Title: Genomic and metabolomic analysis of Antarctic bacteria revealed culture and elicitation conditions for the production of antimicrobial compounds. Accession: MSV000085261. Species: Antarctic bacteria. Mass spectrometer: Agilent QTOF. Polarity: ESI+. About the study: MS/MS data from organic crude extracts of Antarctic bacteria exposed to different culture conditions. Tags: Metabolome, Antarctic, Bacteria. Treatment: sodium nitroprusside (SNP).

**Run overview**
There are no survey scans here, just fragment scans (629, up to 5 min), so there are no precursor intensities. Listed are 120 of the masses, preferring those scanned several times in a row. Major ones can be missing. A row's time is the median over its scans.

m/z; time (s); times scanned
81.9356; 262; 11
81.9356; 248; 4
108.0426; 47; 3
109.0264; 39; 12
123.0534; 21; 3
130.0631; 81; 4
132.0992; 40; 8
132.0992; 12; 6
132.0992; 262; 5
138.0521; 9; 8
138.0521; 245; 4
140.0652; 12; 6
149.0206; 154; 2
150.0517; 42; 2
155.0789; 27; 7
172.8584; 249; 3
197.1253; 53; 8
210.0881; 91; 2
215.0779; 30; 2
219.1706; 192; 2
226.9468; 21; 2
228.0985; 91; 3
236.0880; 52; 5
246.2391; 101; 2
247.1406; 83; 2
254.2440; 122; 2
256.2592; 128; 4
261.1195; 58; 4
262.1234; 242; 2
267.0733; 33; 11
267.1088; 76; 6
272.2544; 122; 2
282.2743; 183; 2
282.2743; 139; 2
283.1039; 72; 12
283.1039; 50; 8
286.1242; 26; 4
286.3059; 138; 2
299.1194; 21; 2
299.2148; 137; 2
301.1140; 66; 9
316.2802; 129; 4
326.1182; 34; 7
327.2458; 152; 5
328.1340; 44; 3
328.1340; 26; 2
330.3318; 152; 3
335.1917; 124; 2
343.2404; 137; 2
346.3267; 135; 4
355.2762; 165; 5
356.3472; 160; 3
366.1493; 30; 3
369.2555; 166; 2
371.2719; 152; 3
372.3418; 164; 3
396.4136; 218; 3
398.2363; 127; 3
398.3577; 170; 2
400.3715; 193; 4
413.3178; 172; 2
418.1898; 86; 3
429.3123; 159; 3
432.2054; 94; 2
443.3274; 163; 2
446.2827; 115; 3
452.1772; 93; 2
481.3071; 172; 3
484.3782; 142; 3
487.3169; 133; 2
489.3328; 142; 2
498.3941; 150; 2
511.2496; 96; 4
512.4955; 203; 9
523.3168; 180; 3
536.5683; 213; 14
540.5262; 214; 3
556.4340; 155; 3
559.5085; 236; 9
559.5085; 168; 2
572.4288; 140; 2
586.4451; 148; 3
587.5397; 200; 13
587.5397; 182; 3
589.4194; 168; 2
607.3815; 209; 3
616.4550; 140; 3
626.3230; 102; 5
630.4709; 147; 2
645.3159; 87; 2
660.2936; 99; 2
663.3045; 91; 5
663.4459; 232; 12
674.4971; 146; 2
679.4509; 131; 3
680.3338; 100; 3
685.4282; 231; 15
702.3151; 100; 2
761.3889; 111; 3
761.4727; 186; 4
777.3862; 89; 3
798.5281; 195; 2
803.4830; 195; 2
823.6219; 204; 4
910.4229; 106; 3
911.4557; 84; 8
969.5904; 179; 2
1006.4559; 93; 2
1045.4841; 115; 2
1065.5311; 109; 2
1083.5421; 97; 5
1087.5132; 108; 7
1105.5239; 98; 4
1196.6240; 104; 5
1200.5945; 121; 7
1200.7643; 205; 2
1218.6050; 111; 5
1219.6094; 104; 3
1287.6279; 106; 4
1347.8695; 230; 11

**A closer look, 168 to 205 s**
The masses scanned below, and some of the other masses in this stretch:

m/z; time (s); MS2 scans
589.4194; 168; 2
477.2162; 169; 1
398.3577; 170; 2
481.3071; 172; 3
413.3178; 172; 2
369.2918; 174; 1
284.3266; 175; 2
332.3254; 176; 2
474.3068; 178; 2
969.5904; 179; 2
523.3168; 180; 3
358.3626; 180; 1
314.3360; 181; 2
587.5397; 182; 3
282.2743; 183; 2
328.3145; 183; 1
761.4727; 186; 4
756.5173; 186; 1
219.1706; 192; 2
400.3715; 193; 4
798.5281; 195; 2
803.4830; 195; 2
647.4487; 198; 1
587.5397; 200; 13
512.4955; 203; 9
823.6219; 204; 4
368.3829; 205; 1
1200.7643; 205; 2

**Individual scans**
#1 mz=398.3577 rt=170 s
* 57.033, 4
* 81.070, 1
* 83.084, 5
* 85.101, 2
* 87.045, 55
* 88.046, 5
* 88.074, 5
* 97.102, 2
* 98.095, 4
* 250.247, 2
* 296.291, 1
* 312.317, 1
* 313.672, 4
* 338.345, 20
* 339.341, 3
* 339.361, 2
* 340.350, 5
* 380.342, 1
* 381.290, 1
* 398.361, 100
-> Best ion formula, uncertain: C24H48NO3+. This scan alone may not settle the call.
Peaks: 57.033: C3H5O+; 85.101: C6H13+; 87.045: C4H7O2+; 88.074: C4H10NO+; 98.095: C6H12N+; 398.361: precursor
Ranked candidates for C24H48NO3 [M]+: CCCCCCCCC=CCCCCCCCC(=O)OCC[N+](C)(C)CCO 0.25; other 0.75

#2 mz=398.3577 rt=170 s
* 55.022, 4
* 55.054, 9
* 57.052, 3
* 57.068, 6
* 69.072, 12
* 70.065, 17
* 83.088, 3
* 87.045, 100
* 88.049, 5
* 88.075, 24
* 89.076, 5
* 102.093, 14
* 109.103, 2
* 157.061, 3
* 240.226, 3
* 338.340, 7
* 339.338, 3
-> Best ion formula, uncertain: C24H48NO3+. This scan alone may not settle the call.
Peaks: 55.054: C4H7+; 57.068: C4H9+; 70.065: C4H8N+; 87.045: C4H7O2+; 88.075: C4H10NO+; 338.340: C22H44NO+ loss of C2H4O2
Ranked candidates for C24H48NO3 [M]+: CCCCCCCCC=CCCCCCCCC(=O)OCC[N+](C)(C)CCO 0.25; other 0.75

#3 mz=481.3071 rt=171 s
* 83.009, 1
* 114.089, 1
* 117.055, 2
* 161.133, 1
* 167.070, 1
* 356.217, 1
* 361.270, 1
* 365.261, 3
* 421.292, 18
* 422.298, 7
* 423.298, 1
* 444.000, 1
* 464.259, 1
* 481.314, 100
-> [M+Na]+ of C25H46O7; a weak lead is CCCCCCCCCCCCCCCC(CC(=O)OC(CO)COC(C)=O)OC(C)=O or something close to it.
Peaks: 117.055: C5H9O3+; 161.133: C12H17+; 167.070: C9H11O3+; 481.314: precursor
Ranked candidates for C25H46O7 [M+Na]+: CCCCCCCCCCCCCCCC(CC(=O)OC(CO)COC(C)=O)OC(C)=O 0.16; other 0.84

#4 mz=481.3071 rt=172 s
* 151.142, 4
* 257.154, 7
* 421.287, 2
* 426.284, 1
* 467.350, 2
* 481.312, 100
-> [M+Na]+ of C25H46O7; a weak lead is CCCCCCCCCCCCCCCC(CC(=O)OC(CO)COC(C)=O)OC(C)=O or something close to it. This scan alone may not settle the call.
Peaks: 257.154: C17H21O2+; 421.287: C23H42NaO5+ loss of C2H4O2; 481.312: precursor
Ranked candidates for C25H46O7 [M+Na]+: CCCCCCCCCCCCCCCC(CC(=O)OC(CO)COC(C)=O)OC(C)=O 0.15; other 0.85

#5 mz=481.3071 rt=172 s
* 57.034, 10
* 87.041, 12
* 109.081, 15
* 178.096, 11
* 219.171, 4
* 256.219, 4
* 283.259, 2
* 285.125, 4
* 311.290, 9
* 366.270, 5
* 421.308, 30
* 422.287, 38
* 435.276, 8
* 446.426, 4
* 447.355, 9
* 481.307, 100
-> Ion formula C25H46NaO7+; adduct and structure open. This scan alone may not settle the call.

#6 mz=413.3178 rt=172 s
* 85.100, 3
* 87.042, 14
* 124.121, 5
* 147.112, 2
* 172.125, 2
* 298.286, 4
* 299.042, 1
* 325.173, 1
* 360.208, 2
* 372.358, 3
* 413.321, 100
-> Small ions: 87.042 C4H7O2+, 85.100 C6H13+.

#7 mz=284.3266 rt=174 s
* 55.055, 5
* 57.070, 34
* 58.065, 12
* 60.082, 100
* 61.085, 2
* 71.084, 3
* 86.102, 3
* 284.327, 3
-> Ion C19H42N+, likely [M]+ of C19H42N; structure open.
Peaks: 55.055: C4H7+; 57.070: C4H9+; 58.065: C3H8N+; 60.082: C3H10N+; 284.327: precursor
Ranked candidates for C19H42N [M]+: cetrimonium, CCCCCCCCCCCCCCCC[N+](C)(C)C 0.17; other 0.83

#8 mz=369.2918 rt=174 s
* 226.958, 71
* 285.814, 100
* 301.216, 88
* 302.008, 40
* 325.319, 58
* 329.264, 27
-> Likely siloxane background ion. This scan alone may not settle the call.

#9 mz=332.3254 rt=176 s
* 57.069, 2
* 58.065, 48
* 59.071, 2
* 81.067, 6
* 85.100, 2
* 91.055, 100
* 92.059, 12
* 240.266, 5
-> Small ions: 91.055 C7H7+, 58.065 C3H8N+. Commonly read as 91.055 (benzyl or tropylium), though other structures fit.

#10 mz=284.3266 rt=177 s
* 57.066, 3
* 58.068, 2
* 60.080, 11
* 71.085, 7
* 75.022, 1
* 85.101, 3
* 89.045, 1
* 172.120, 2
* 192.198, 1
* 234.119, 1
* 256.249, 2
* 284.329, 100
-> Best ion formula, uncertain: C19H42N+.
Peaks: 60.080: C3H10N+; 71.085: C5H11+; 85.101: C6H13+ loss of C13H29N; 284.329: precursor

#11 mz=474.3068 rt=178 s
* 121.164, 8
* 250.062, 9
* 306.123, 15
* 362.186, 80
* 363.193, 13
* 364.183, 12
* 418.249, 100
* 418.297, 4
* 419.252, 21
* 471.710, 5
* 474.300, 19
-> Best ion formula, uncertain: C28H45NO3P+.
Peaks: 306.123: C16H21NO3P+ loss of C12H24; 362.186: C20H29NO3P+ loss of C8H16; 418.249: C24H37NO3P+ loss of C4H8
Ranked candidates for C28H44NO3P [M+H]+: CC(C)(C)c1ccc(OP(N)(=O)Oc2ccc(C(C)(C)C)cc2C(C)(C)C)c(C(C)(C)C)c1 (in silico) 0.13; other 0.87

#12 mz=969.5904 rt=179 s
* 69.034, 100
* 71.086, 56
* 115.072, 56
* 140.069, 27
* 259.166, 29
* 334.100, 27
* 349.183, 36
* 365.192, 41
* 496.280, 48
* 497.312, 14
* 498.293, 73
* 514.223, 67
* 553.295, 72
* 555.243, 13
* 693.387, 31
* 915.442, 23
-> Best ion formula, uncertain: C56H88N2NaO6P2+. Another ion of the same compound would help confirm this.
Peaks: 69.034: C4H5O+; 71.086: C5H11+; 140.069: C7H10NO2+

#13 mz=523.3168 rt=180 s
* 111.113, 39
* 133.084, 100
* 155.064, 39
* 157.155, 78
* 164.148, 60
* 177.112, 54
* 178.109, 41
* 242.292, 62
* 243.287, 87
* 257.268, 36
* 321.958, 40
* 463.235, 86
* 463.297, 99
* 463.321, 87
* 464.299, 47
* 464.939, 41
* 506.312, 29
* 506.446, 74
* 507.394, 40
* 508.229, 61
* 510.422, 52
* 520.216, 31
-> Losses from the precursor: C2H4O2 to 463.297.

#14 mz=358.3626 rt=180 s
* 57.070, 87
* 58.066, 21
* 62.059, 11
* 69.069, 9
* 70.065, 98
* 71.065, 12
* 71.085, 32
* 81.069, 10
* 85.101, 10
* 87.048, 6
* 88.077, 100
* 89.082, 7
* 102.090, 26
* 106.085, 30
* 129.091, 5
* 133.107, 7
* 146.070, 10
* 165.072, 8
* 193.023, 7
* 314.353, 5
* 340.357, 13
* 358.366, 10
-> Ion formula C22H48NO2+; adduct and structure open.
Peaks: 57.070: C4H9+; 69.069: C5H9+; 71.085: C5H11+; 81.069: C6H9+; 85.101: C6H13+; 129.091: C7H13O2+; 340.357: C22H46NO+ loss of H2O; 358.366: precursor

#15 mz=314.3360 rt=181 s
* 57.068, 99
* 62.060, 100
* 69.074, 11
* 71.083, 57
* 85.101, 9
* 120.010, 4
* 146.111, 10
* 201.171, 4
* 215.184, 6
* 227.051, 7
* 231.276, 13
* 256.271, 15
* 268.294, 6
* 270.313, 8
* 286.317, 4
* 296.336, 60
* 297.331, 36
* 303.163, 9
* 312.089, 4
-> Small ions: 85.101 C6H13+, 62.060 C2H8NO+, 57.068 C4H9+.

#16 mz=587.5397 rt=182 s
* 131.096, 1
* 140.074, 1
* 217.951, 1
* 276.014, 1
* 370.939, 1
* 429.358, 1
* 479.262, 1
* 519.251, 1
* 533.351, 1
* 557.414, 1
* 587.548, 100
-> Ion formula C36H72N2NaO2+; adduct and structure open. Another ion of the same compound would help confirm this.

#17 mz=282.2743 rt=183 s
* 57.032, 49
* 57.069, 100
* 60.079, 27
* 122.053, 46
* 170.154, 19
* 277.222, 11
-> Small ions: 60.079 C3H10N+, 57.069 C4H9+, 57.032 C3H5O+.

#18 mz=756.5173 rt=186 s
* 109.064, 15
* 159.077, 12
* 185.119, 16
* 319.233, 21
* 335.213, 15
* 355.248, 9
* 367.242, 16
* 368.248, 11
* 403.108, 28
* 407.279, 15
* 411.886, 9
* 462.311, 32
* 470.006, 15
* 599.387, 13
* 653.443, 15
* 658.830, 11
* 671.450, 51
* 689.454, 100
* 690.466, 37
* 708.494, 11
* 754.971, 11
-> Best ion formula, uncertain: C41H75NO9P+. This scan alone may not settle the call.
Peaks: 109.064: C7H9O+; 355.248: C20H35O5+; 407.279: C24H39O5+; 462.311: C27H45NO3P+; 689.454: C40H66O7P+; 690.466: C36H69NO9P+ loss of C5H6; 708.494: C40H71NO7P+ loss of CH4O2

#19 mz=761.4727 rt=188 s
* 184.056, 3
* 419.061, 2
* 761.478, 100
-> Best ion formula, uncertain: C41H70NaO11+. Another ion of the same compound would help confirm this.

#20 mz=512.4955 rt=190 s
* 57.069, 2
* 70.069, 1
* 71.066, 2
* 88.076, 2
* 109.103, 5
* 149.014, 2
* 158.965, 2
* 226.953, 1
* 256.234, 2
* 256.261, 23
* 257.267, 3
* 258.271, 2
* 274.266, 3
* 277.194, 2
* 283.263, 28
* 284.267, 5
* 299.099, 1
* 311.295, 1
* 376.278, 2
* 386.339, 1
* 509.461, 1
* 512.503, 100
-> Small ions: 88.076 C4H10NO+, 57.069 C4H9+.

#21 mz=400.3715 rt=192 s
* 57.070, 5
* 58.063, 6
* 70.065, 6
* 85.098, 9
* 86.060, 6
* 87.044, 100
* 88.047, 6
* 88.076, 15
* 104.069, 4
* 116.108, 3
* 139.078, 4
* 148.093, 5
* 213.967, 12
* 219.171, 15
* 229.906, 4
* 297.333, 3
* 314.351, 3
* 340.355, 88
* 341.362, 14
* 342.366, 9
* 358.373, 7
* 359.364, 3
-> Small ions: 88.076 C4H10NO+, 87.044 C4H7O2+, 86.060 C4H8NO+, 70.065 C4H8N+.

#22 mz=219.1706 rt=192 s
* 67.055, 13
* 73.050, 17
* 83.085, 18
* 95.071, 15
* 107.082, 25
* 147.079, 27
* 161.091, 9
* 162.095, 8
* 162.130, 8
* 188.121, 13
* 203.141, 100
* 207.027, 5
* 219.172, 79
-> Small ions: 161.091 C6H13N2O3+, 83.085 C6H11+, 67.055 C5H7+.

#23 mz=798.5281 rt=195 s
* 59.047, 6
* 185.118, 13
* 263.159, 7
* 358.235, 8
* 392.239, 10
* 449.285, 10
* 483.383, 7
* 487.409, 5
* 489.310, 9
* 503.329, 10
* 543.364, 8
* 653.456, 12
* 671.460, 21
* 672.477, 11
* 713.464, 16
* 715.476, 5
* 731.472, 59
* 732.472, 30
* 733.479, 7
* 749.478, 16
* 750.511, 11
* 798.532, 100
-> Best ion formula, uncertain: C43H76NO12+. This scan alone may not settle the call.
Peaks: 59.047: C3H7O+; 185.118: C10H17O3+; 358.235: C22H32NO3+; 449.285: C26H41O6+; 483.383: C32H51O3+; 487.409: C32H55O3+; 653.456: C37H65O9+ loss of C6H11NO3; 672.477: C40H66NO7+; 713.464: C42H65O9+; 715.476: C42H67O9+; 731.472: C42H67O10+; 732.472: C41H66NO10+; 749.478: C42H69O11+; 750.511: C42H72NO10+ loss of CH4O2; 798.532: precursor

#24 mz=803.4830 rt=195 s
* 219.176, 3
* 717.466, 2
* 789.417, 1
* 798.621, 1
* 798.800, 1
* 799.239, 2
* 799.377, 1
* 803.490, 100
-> Best ion formula, uncertain: C43H70NaO12+. The selected precursor is its M+2 isotope peak.

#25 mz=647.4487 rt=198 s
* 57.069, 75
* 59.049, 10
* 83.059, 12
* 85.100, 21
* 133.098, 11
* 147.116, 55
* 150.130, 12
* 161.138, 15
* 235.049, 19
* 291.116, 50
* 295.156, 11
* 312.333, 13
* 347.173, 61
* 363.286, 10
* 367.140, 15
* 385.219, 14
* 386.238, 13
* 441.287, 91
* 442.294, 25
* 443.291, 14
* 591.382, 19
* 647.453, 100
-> Losses from the precursor: C4H8 to 591.382. Small ions: 85.100 C6H13+, 59.049 C3H7O+, 57.069 C4H9+.

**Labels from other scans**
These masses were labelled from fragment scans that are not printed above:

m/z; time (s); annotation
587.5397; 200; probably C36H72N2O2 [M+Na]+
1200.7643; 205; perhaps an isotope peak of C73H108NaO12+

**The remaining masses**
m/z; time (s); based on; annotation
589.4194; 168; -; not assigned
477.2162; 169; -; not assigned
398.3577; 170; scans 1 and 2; tentatively C24H48NO3+
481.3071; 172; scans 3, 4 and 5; tentatively CCCCCCCCCCCCCCCC(CC(=O)OC(CO)COC(C)=O)OC(C)=O or an isomer, C25H46O7 [M+Na]+
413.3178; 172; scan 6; not assigned
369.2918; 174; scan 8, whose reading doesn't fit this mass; not assigned
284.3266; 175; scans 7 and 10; probably C19H42N [M]+
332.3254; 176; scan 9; not assigned
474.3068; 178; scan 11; tentatively C28H45NO3P+
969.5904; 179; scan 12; tentatively C56H88N2NaO6P2+
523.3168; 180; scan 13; not assigned
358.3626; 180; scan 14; C22H48NO2+
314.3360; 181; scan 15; not assigned
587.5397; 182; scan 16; probably C36H72N2NaO2+
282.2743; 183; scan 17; not assigned
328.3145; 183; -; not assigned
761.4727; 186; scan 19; tentatively C41H70NaO11+
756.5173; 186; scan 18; tentatively C41H75NO9P+
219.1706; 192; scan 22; not assigned
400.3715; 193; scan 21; not assigned
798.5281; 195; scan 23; tentatively C43H76NO12+
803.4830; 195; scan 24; perhaps an isotope peak of C43H70NaO12+
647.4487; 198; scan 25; not assigned
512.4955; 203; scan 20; not assigned
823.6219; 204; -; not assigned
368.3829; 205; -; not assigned